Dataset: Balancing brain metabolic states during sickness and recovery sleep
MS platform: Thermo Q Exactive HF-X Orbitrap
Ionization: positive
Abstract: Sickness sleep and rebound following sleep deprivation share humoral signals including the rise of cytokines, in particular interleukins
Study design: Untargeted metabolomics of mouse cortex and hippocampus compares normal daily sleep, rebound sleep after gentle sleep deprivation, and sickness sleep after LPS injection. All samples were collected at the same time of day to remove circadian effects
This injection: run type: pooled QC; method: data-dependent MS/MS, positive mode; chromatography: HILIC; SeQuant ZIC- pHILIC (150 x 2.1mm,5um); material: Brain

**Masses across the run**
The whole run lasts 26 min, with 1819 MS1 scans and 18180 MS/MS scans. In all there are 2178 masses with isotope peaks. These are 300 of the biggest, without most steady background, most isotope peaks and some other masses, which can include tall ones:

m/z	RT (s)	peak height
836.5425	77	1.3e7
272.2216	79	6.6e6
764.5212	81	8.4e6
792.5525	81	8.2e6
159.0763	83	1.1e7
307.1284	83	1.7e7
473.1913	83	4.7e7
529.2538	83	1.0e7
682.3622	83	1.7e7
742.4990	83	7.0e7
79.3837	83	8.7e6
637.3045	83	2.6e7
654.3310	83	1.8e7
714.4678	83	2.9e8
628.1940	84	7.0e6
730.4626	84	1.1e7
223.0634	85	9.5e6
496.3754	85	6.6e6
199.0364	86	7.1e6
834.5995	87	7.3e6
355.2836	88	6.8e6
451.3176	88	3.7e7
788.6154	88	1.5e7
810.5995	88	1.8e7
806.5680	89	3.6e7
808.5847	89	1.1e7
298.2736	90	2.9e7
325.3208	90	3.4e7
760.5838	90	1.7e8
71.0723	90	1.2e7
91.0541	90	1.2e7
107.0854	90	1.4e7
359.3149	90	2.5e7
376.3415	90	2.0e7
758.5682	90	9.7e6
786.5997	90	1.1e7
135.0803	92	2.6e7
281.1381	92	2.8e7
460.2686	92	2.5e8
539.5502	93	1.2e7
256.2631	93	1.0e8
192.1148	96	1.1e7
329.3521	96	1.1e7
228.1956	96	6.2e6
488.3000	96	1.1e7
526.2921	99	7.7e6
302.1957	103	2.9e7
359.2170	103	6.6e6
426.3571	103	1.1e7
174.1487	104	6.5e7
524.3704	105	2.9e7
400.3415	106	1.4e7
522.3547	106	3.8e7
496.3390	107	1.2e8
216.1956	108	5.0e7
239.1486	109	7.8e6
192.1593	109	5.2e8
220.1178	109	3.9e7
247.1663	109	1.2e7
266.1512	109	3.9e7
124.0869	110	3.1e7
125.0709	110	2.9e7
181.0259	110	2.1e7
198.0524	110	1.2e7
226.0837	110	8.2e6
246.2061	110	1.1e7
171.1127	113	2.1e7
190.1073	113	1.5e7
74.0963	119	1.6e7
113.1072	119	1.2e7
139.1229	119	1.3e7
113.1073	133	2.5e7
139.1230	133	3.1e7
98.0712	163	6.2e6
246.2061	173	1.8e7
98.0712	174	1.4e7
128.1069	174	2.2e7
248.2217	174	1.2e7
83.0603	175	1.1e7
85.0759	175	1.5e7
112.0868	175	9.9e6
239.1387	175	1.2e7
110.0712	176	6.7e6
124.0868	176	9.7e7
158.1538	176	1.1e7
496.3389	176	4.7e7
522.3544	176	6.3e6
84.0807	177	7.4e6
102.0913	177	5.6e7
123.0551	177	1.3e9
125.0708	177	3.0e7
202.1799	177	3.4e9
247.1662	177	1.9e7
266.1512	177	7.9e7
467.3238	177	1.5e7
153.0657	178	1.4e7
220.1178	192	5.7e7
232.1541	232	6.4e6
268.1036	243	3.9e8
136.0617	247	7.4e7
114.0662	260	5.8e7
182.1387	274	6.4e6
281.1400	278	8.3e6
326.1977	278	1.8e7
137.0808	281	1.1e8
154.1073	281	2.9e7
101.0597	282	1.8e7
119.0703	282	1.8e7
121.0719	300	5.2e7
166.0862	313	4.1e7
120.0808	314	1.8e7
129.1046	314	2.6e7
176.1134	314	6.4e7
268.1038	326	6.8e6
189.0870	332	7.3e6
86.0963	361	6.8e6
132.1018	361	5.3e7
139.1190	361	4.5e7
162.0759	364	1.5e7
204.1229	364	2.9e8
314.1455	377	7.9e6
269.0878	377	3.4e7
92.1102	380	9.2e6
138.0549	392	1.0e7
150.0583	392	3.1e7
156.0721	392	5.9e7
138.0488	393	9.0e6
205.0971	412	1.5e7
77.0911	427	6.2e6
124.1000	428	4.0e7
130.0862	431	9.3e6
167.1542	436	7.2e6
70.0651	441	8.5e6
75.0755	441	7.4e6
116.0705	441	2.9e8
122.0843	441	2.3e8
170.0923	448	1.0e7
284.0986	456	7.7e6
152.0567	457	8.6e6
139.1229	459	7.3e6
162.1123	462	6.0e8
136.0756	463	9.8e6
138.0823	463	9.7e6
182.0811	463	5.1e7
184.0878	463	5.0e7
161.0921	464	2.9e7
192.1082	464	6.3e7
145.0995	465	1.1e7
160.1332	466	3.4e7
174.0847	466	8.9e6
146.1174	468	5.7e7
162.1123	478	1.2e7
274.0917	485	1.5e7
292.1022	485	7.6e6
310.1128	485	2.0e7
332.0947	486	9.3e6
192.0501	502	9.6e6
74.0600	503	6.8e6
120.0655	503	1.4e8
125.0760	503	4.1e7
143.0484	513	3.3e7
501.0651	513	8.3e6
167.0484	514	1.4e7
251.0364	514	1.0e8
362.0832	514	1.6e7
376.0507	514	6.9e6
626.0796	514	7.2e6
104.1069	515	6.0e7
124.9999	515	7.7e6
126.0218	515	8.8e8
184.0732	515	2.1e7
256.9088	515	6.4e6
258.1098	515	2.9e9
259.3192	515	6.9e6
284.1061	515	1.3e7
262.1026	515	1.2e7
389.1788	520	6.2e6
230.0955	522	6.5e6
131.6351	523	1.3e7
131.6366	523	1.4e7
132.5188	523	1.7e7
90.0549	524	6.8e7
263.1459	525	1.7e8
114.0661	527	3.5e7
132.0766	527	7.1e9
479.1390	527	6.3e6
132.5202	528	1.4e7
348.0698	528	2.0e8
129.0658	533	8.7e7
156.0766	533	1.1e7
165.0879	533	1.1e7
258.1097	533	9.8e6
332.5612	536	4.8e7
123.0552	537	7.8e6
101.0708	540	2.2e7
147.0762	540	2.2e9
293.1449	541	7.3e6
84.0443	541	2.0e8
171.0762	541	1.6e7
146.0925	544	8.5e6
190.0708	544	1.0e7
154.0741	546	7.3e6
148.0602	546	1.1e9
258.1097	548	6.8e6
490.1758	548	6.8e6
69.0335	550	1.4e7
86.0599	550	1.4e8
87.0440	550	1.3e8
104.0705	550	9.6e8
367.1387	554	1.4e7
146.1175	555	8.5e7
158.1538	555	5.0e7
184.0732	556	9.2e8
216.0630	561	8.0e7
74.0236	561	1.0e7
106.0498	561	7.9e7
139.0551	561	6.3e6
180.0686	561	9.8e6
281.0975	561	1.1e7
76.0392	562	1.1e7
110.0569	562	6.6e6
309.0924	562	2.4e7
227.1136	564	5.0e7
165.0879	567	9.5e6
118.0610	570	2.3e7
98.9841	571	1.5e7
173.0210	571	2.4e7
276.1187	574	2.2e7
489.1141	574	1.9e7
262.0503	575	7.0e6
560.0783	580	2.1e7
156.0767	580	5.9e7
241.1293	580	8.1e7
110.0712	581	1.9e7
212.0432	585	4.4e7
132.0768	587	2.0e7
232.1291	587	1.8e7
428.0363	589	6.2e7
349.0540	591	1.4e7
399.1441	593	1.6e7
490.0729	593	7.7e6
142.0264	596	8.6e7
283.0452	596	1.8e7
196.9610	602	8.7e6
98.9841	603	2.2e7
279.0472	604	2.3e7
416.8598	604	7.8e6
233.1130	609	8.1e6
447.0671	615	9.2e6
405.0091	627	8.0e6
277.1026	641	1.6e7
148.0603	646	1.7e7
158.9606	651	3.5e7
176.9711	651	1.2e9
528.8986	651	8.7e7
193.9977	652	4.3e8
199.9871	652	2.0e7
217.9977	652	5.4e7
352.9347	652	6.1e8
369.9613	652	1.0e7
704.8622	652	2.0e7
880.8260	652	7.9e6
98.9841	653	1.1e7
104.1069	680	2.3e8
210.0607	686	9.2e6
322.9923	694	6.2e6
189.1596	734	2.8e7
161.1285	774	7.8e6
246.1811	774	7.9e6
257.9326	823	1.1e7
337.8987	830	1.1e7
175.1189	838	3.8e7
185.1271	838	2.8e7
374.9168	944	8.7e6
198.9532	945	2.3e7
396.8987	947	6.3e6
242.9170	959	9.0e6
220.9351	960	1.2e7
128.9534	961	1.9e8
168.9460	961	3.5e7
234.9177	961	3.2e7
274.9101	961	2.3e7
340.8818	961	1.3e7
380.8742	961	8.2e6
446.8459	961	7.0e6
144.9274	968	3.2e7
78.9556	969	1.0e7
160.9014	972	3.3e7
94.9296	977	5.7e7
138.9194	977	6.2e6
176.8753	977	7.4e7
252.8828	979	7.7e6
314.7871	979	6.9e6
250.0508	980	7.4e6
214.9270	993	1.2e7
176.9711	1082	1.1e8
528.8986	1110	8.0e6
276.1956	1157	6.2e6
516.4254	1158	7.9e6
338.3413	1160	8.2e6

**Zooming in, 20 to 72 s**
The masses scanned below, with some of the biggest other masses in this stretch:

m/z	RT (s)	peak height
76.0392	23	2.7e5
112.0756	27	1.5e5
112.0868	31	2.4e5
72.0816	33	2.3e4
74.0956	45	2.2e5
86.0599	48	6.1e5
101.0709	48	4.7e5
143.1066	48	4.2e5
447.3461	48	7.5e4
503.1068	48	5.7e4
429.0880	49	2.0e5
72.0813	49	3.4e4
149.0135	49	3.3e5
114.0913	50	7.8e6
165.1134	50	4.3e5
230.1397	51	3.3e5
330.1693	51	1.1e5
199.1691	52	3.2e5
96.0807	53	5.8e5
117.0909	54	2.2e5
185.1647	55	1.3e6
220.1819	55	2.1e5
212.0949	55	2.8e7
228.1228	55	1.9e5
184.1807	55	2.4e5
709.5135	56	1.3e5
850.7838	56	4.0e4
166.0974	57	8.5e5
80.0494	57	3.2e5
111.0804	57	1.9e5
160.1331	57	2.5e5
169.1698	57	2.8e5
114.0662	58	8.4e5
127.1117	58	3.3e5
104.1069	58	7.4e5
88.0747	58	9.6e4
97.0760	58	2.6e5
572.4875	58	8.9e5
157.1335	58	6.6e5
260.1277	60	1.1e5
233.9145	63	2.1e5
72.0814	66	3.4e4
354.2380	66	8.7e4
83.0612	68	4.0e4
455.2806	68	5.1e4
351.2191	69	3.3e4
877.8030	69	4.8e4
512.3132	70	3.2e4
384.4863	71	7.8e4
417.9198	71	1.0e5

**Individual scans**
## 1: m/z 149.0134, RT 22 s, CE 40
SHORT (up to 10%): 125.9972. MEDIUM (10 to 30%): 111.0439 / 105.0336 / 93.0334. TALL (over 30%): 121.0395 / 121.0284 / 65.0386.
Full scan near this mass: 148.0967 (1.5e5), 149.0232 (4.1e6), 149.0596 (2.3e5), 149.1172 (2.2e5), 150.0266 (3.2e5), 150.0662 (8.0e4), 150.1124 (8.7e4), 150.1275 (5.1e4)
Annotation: No formula scored well. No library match. The spectrum may be mixed.

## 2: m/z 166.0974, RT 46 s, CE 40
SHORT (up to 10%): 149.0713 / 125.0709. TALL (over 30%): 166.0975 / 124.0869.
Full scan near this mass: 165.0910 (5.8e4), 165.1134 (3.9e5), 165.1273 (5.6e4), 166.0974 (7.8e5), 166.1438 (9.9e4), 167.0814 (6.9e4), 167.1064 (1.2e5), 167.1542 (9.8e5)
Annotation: Composition C8H12N3O+; not identified further.
Annotated peaks:
- 124.0869 = C6H10N3+
- 125.0709 = C6H9N2O+
- 149.0713 = C8H9N2O+
- 166.0975 = C8H12N3O+ (precursor)

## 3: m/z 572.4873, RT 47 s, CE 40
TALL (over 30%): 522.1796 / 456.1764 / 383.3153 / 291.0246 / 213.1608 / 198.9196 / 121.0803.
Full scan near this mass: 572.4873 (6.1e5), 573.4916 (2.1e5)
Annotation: Level 3: TG 30:0 | C33H62O6 | [M+NH4]+.
Annotated peaks:
- 383.3153 = C23H43O4+

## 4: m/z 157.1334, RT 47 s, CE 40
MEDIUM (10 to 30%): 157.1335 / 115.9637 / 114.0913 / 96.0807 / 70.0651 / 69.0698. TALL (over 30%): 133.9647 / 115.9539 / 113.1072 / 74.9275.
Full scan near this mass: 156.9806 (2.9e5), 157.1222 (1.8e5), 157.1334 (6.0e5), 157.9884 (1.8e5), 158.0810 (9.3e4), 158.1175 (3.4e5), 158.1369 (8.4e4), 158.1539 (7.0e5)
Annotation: Composition C8H17N2O+; not identified further.
Annotated peaks:
- 69.0698 = C5H9+
- 70.0651 = C4H8N+
- 96.0807 = C6H10N+
- 113.1072 = C6H13N2+
- 114.0913 = C6H12NO+
- 157.1335 = C8H17N2O+ (precursor)

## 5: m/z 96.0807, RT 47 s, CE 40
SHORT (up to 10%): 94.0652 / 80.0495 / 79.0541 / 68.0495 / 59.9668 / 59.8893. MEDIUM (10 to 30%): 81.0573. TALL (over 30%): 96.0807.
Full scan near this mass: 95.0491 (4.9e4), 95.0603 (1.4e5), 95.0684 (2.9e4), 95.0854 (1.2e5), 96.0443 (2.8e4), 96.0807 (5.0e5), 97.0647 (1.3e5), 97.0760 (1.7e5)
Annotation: Composition C6H10N+; not identified further.
Annotated peaks:
- 68.0495 = C4H6N+
- 79.0541 = C6H7+
- 80.0495 = C5H6N+
- 96.0807 = C6H10N+ (precursor)

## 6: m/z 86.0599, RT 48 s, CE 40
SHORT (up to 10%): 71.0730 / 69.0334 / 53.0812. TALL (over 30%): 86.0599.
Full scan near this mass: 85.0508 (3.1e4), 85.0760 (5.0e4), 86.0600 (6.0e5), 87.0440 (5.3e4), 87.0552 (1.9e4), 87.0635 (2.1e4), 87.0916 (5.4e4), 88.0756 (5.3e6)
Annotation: Composition C4H8NO+; not identified further. Possibly formed in the source.
Annotated peaks:
- 69.0334 = C4H5O+
- 86.0599 = C4H8NO+ (precursor)

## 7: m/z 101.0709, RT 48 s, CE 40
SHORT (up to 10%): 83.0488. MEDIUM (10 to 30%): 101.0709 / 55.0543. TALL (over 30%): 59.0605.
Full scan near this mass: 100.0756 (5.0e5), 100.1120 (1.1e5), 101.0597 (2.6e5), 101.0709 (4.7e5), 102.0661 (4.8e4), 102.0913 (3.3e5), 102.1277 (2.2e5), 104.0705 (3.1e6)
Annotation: C4H9N2O+; most likely C4H8N2O as [M+H]+. No structure assigned.
Annotated peaks:
- 59.0605 = C2H7N2+
- 101.0709 = C4H9N2O+ (precursor)

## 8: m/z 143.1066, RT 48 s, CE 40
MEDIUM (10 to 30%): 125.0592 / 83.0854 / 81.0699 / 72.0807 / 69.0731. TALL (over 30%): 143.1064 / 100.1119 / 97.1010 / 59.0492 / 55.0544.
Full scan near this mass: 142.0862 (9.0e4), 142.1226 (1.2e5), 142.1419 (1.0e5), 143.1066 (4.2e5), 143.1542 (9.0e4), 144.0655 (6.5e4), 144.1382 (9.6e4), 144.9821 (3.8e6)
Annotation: Composition C8H15O2+; not identified further.
Annotated peaks:
- 55.0544 = C4H7+
- 59.0492 = C3H7O+
- 81.0699 = C6H9+
- 83.0854 = C6H11+
- 97.1010 = C7H13+
- 143.1064 = C8H15O2+ (precursor)

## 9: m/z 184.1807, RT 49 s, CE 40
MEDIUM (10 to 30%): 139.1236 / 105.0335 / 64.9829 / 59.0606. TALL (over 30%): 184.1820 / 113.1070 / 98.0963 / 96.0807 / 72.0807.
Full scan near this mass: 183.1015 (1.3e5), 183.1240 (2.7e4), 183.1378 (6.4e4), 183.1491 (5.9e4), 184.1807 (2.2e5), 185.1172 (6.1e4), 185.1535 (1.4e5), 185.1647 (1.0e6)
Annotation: Composition C10H22N3+; not identified further.
Structure candidates for C10H21N3 [M+H]+, most likely first:
- N'-(3,4,5,6-tetrahydro-2H-azepin-7-yl)butane-1,4-diamine, NCCCCNC1=NCCCCC1, p=0.10
- none of these, p=0.90
Annotated peaks:
- 59.0606 = C2H7N2+
- 72.0807 = C4H10N+
- 96.0807 = C6H10N+
- 98.0963 = C6H12N+
- 113.1070 = C6H13N2+
- 139.1236 = C8H15N2+
- 184.1820 = C10H22N3+ (precursor)

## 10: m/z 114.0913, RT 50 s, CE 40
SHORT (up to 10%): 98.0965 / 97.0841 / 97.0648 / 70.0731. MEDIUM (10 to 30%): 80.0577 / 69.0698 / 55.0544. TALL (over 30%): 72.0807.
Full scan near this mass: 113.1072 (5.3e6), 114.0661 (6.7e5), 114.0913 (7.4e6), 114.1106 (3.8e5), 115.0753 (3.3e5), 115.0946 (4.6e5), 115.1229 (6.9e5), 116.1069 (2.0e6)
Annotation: Composition C6H12NO+; not identified further.
Annotated peaks:
- 55.0544 = C4H7+
- 69.0698 = C5H9+
- 72.0807 = C4H10N+
- 97.0648 = C6H9O+

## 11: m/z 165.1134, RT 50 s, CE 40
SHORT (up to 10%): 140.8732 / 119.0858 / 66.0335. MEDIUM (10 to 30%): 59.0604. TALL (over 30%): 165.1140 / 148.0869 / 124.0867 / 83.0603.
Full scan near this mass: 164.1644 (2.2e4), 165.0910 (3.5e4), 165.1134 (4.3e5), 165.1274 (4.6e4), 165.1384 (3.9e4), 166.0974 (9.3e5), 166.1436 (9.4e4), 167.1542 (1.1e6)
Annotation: Composition C8H13N4+; not identified further.
Annotated peaks:
- 59.0604 = C2H7N2+
- 66.0335 = C4H4N+
- 83.0603 = C4H7N2+
- 124.0867 = C6H10N3+
- 148.0869 = C8H10N3+
- 165.1140 = C8H13N4+ (precursor)

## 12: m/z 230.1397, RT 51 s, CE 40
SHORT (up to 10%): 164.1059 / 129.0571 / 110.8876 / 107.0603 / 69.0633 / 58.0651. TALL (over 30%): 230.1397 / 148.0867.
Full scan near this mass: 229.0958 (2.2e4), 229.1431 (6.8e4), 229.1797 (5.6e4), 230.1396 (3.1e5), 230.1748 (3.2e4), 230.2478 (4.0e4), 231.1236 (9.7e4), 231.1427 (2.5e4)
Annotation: Best ion formula, uncertain: C12H16N5+.
Annotated peaks:
- 58.0651 = C3H8N+
- 107.0603 = C6H7N2+
- 148.0867 = C8H10N3+
- 230.1397 = C12H16N5+ (precursor)

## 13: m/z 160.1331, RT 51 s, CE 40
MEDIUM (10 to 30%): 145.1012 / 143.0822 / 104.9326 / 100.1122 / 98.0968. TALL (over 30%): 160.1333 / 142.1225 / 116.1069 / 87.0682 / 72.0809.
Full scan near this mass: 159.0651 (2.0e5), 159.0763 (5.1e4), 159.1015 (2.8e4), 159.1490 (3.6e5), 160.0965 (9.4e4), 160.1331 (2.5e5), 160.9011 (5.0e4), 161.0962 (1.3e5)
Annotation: Composition C8H18NO2+; not identified further.
Annotated peaks:
- 72.0809 = C4H10N+
- 98.0968 = C6H12N+
- 100.1122 = C6H14N+
- 116.1069 = C6H14NO+
- 142.1225 = C8H16NO+
- 160.1333 = C8H18NO2+ (precursor)

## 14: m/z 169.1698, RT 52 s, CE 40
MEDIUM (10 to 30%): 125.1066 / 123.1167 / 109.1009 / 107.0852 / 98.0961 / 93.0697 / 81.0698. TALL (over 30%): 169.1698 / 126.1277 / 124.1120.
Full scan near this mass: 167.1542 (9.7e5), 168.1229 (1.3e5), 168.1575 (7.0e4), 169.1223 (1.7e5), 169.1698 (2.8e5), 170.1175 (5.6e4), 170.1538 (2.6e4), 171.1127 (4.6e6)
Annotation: C10H21N2+; most likely C10H20N2 as [M+H]+. No structure assigned.
Annotated peaks:
- 81.0698 = C6H9+
- 98.0961 = C6H12N+
- 109.1009 = C8H13+
- 123.1167 = C9H15+
- 124.1120 = C8H14N+
- 125.1066 = C7H13N2+
- 126.1277 = C8H16N+
- 169.1698 = C10H21N2+ (precursor)

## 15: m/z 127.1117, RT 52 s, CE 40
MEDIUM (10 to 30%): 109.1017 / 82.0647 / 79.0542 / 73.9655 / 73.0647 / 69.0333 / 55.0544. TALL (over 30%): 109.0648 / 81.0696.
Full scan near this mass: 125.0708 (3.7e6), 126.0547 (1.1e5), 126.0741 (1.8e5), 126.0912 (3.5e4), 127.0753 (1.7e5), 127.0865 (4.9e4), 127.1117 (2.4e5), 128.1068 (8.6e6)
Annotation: Composition C8H15O+; not identified further. Possibly formed in the source.
Annotated peaks:
- 55.0544 = C4H7+
- 69.0333 = C4H5O+
- 73.0647 = C4H9O+
- 79.0542 = C6H7+
- 81.0696 = C6H9+
- 109.1017 = C8H13+

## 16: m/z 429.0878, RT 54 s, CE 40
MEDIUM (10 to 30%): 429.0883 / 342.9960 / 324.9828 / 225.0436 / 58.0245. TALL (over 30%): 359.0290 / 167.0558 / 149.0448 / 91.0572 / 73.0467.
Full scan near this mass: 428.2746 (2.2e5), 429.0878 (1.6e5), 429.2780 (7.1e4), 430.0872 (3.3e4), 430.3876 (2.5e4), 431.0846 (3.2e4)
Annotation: Likely siloxane background ion.

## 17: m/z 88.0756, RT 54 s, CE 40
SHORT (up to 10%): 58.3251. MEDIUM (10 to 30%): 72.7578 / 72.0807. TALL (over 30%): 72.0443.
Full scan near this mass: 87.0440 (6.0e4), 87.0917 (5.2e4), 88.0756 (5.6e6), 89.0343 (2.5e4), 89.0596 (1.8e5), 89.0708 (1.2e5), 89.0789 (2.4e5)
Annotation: Best ion formula, uncertain: C4H10NO+. Possibly formed in the source.
Annotated peaks:
- 72.0443 = C3H6NO+

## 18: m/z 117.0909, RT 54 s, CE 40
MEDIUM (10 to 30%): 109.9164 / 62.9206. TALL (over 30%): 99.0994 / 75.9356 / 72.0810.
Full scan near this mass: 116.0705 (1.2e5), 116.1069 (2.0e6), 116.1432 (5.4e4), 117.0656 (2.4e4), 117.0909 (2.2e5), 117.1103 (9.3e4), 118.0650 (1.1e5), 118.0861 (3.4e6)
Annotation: Best ion formula, uncertain: C6H13O2+. Some main peaks are unassigned, so the spectrum may be mixed.

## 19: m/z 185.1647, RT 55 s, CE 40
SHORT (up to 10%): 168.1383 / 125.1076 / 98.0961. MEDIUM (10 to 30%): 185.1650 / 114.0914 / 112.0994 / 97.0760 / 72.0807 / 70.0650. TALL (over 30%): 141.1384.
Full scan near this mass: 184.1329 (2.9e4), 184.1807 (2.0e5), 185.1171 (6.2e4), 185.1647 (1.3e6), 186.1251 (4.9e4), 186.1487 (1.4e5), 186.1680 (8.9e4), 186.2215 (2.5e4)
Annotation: Composition C10H21N2O+; not identified further.
Annotated peaks:
- 70.0650 = C4H8N+
- 72.0807 = C4H10N+
- 97.0760 = C5H9N2+
- 98.0961 = C6H12N+
- 114.0914 = C6H12NO+
- 125.1076 = C7H13N2+
- 141.1384 = C8H17N2+
- 168.1383 = C10H18NO+
- 185.1650 = C10H21N2O+ (precursor)

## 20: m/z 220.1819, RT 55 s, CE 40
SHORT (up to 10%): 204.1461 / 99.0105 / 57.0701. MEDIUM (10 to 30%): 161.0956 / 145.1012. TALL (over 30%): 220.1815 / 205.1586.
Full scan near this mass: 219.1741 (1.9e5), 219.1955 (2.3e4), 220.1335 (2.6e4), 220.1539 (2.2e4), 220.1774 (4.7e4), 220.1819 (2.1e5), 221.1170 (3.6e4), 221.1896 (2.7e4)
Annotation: Low-mass fragments fit 145.1012 C11H13+, 57.0701 C4H9+. No formula scored well. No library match.

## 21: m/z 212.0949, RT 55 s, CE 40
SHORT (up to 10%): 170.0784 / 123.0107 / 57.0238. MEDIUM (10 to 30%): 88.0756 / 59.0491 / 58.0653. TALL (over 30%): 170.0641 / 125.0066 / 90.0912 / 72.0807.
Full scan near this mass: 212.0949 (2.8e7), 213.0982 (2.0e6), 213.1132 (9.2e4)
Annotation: C7H18NO4S+; most likely C7H17NO4S as [M+H]+. No structure assigned. Likely class: Organic sulfonic acids and derivatives.
Structure candidates for C7H17NO4S [M+H]+, most likely first:
- C[N+](C)(CCO)CCCS(=O)(=O)[O-], p=0.34
- CCN(CCO)CCCS(=O)(=O)O (in silico), p=0.04
- none of these, p=0.62
Annotated peaks:
- 58.0653 = C3H8N+
- 59.0491 = C3H7O+
- 72.0807 = C4H10N+
- 88.0756 = C4H10NO+
- 90.0912 = C4H12NO+
- 123.0107 = C3H7O3S+

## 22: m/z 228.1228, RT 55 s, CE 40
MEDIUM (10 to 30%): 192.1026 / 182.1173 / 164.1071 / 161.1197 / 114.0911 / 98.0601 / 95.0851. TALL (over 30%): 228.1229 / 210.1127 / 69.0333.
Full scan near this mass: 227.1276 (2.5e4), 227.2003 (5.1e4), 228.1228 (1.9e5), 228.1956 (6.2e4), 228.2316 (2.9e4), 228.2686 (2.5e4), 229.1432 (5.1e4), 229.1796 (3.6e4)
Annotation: Composition C11H18NO4+; not identified further.
Annotated peaks:
- 69.0333 = C4H5O+
- 95.0851 = C7H11+
- 98.0601 = C5H8NO+
- 114.0911 = C6H12NO+
- 164.1071 = C10H14NO+
- 182.1173 = C10H16NO2+
- 192.1026 = C11H14NO2+
- 210.1127 = C11H16NO3+
- 228.1229 = C11H18NO4+ (precursor)

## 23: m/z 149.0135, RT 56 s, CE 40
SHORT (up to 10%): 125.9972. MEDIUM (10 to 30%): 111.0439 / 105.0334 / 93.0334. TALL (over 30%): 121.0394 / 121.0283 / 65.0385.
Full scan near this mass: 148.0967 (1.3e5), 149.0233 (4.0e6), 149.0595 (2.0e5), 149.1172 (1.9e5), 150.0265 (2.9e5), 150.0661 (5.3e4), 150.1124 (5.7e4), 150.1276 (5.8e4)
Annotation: No formula scored well. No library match. The spectrum may be mixed.

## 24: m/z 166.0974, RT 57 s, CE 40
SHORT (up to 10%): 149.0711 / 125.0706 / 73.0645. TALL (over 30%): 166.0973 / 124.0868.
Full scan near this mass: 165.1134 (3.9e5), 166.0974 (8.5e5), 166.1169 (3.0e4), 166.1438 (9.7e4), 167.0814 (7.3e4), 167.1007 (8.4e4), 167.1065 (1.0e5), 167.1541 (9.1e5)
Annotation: Composition C8H12N3O+; not identified further.
Annotated peaks:
- 73.0645 = C4H9O+
- 124.0868 = C6H10N3+
- 125.0706 = C6H9N2O+
- 149.0711 = C8H9N2O+
- 166.0973 = C8H12N3O+ (precursor)

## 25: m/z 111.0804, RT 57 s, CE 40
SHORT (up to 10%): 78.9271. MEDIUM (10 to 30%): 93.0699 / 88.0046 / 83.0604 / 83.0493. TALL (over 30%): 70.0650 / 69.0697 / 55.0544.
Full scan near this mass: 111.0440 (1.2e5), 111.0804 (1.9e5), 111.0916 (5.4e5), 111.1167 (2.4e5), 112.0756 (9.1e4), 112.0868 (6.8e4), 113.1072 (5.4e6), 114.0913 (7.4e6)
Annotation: Mass differences fit C2H2O to 69.0697. Low-mass fragments fit 93.0699 C7H9+, 83.0604 C4H7N2+, 83.0493 C5H7O+, 70.0650 C4H8N+, 69.0697 C5H9+, 55.0544 C4H7+. No formula scored well. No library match. The spectrum may be mixed.

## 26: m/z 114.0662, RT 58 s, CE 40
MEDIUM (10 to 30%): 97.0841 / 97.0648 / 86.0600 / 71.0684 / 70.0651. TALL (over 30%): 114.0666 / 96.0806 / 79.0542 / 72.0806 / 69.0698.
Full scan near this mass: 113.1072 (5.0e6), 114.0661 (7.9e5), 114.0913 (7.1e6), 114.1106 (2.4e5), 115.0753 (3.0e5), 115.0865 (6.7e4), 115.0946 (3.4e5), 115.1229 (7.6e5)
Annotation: Best ion formula, uncertain: C4H8N3O+. The spectrum may be mixed.

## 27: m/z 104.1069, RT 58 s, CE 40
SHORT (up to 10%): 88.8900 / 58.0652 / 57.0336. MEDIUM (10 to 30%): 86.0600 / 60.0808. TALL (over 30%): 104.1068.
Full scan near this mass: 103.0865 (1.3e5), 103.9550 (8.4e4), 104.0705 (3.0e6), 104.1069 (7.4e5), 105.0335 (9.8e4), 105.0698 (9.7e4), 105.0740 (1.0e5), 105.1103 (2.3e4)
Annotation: Composition C5H14NO+; not identified further.
Annotated peaks:
- 57.0336 = C3H5O+
- 58.0652 = C3H8N+
- 60.0808 = C3H10N+
- 104.1068 = C5H14NO+ (precursor)

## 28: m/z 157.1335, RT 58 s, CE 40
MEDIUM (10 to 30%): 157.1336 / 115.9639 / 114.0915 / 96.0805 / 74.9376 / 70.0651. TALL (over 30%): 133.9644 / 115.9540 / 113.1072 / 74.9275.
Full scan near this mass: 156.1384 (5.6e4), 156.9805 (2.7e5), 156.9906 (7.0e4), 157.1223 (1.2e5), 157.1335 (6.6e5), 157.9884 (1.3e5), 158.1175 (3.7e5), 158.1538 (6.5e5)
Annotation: Composition C8H17N2O+; not identified further.
Annotated peaks:
- 70.0651 = C4H8N+
- 96.0805 = C6H10N+
- 113.1072 = C6H13N2+
- 114.0915 = C6H12NO+
- 157.1336 = C8H17N2O+ (precursor)

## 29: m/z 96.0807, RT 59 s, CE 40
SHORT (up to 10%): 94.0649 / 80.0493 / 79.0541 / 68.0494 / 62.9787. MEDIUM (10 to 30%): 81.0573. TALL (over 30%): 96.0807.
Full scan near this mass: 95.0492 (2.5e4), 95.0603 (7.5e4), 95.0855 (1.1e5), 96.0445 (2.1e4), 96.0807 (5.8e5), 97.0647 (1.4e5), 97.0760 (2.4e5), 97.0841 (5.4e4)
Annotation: Composition C6H10N+; not identified further.
Annotated peaks:
- 68.0494 = C4H6N+
- 79.0541 = C6H7+
- 80.0493 = C5H6N+
- 96.0807 = C6H10N+ (precursor)

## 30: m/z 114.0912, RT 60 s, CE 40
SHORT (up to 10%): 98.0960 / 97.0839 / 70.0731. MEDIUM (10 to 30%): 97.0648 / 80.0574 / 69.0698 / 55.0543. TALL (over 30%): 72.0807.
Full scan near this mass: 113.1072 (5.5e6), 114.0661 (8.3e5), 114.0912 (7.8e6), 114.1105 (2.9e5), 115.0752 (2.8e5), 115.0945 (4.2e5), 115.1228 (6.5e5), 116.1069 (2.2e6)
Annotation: Composition C6H12NO+; not identified further.
Annotated peaks:
- 55.0543 = C4H7+
- 69.0698 = C5H9+
- 72.0807 = C4H10N+
- 97.0648 = C6H9O+

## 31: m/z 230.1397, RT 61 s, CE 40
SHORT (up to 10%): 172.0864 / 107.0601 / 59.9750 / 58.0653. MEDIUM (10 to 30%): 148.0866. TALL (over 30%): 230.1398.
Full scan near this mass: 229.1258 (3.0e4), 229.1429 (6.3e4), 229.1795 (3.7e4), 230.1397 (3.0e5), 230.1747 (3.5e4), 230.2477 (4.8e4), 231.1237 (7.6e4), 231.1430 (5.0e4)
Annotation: Best ion formula, uncertain: C12H16N5+.
Annotated peaks:
- 58.0653 = C3H8N+
- 107.0601 = C6H7N2+
- 148.0866 = C8H10N3+
- 172.0864 = C10H10N3+
- 230.1398 = C12H16N5+ (precursor)

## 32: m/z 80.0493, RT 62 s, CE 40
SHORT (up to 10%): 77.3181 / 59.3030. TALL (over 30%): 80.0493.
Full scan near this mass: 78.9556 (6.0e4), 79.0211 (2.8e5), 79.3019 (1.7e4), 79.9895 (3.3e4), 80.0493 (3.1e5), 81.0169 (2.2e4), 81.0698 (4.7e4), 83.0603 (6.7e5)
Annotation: Composition C5H6N+; not identified further. This ion alone may not settle the call.

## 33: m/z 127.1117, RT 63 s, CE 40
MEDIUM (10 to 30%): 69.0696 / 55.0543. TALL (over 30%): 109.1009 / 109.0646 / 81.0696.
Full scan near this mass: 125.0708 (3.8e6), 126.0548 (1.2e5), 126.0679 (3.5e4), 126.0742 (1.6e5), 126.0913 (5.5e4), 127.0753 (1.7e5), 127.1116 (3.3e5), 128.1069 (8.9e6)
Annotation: Composition C8H15O+; not identified further. Possibly formed in the source.
Annotated peaks:
- 55.0543 = C4H7+
- 69.0696 = C5H9+
- 81.0696 = C6H9+
- 109.1009 = C8H13+

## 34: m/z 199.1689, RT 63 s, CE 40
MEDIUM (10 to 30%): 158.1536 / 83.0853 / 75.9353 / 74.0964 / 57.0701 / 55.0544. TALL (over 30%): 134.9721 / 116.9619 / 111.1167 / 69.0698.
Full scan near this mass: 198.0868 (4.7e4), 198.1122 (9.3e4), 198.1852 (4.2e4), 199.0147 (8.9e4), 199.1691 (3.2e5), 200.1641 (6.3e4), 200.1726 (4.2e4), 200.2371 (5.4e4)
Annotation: Best ion formula, uncertain: C12H23O2+. This spectrum alone may not be enough to confirm it.
Structure candidates for C12H24O3 [M+H-H2O]+, most likely first:
- CC(C)C(=O)OCC(C)(C)C(O)C(C)C, p=0.12
- none of these, p=0.88
Annotated peaks:
- 55.0544 = C4H7+
- 57.0701 = C4H9+
- 69.0698 = C5H9+
- 83.0853 = C6H11+
- 111.1167 = C8H15+

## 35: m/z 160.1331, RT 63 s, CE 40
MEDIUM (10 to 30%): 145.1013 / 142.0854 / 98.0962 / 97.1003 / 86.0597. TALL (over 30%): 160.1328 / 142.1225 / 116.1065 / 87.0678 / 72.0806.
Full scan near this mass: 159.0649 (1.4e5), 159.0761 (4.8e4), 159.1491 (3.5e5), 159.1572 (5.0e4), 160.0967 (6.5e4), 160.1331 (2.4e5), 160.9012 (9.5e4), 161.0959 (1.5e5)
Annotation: Composition C8H18NO2+; not identified further.
Annotated peaks:
- 72.0806 = C4H10N+
- 86.0597 = C4H8NO+
- 97.1003 = C7H13+
- 98.0962 = C6H12N+
- 116.1065 = C6H14NO+
- 142.1225 = C8H16NO+
- 160.1328 = C8H18NO2+ (precursor)

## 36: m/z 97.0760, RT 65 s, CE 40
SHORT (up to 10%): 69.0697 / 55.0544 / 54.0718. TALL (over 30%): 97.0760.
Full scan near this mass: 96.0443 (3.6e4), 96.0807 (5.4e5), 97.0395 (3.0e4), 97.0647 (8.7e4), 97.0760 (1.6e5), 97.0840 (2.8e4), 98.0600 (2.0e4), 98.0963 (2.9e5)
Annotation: Composition C5H9N2+; not identified further.

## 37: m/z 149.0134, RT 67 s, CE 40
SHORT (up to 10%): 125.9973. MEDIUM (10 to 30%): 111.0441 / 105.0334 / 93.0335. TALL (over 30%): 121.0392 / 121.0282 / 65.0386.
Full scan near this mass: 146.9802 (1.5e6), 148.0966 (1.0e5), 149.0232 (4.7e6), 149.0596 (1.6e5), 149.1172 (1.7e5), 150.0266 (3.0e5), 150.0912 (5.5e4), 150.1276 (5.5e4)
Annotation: No formula scored well. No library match. The spectrum may be mixed.

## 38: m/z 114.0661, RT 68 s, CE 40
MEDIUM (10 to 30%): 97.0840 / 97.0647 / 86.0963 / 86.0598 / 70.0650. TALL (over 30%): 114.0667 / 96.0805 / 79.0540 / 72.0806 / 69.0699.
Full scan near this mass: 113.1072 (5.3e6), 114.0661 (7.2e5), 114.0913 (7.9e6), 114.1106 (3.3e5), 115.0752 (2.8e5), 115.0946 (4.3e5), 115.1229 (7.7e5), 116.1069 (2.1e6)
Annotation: Best ion formula, uncertain: C4H8N3O+. This spectrum alone may not be enough to confirm it. The spectrum may be mixed.

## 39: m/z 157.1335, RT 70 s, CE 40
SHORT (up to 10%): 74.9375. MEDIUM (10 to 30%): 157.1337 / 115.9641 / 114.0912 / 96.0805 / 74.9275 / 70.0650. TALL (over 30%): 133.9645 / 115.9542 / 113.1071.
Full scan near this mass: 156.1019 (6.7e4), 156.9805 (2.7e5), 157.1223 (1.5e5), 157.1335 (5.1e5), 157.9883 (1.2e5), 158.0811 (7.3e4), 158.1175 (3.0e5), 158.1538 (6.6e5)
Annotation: Composition C8H17N2O+; not identified further.
Annotated peaks:
- 70.0650 = C4H8N+
- 96.0805 = C6H10N+
- 113.1071 = C6H13N2+
- 114.0912 = C6H12NO+
- 157.1337 = C8H17N2O+ (precursor)

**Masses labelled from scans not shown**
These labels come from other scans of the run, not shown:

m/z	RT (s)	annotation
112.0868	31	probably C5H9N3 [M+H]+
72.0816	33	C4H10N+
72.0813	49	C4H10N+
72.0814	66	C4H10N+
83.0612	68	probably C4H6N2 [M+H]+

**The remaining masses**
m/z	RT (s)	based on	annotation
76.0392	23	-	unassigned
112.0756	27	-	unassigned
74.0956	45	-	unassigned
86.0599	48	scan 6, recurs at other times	C4H8NO+ (perhaps background, or a peak's tail)
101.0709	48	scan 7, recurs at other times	probably C4H8N2O [M+H]+ (perhaps background, or a peak's tail)
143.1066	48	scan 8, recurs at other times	C8H15O2+ (perhaps background, or a peak's tail)
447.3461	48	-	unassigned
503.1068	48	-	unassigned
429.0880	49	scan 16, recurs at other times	probably a siloxane background ion (perhaps background, or a peak's tail)
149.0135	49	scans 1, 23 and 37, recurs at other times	unassigned (perhaps background, or a peak's tail)
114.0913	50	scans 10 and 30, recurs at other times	C6H12NO+ (perhaps background, or a peak's tail)
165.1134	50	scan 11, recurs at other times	C8H13N4+ (perhaps background, or a peak's tail)
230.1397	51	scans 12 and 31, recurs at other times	tentatively C12H16N5+ (perhaps background, or a peak's tail)
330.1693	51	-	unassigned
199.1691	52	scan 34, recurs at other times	tentatively C12H23O2+ (perhaps background, or a peak's tail)
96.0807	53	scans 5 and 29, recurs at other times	C6H10N+ (perhaps background, or a peak's tail)
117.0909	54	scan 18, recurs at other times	tentatively C6H13O2+ (the spectrum may be mixed) (perhaps background, or a peak's tail)
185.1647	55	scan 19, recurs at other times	C10H21N2O+ (perhaps background, or a peak's tail)
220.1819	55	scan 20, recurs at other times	unassigned (perhaps background, or a peak's tail)
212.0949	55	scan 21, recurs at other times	probably C7H17NO4S [M+H]+ (perhaps background, or a peak's tail)
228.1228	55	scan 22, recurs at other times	C11H18NO4+ (perhaps background, or a peak's tail)
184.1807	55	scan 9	C10H22N3+
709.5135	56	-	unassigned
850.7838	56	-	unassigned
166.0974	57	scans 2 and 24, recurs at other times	C8H12N3O+ (perhaps background, or a peak's tail)
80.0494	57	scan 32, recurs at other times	probably C5H6N+ (perhaps background, or a peak's tail)
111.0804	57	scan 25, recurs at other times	unassigned (perhaps background, or a peak's tail)
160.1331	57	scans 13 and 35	C8H18NO2+
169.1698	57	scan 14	probably C10H20N2 [M+H]+
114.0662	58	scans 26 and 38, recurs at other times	tentatively C4H8N3O+ (the spectrum may be mixed) (perhaps background, or a peak's tail)
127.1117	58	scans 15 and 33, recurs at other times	C8H15O+ (perhaps background, or a peak's tail)
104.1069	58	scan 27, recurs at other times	C5H14NO+ (perhaps background, or a peak's tail)
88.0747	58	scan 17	tentatively C4H10NO+
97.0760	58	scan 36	probably C5H9N2+
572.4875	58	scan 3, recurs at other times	TG 30:0, C33H62O6 [M+NH4]+ (perhaps background, or a peak's tail)
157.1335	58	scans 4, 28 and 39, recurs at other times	C8H17N2O+ (perhaps background, or a peak's tail)
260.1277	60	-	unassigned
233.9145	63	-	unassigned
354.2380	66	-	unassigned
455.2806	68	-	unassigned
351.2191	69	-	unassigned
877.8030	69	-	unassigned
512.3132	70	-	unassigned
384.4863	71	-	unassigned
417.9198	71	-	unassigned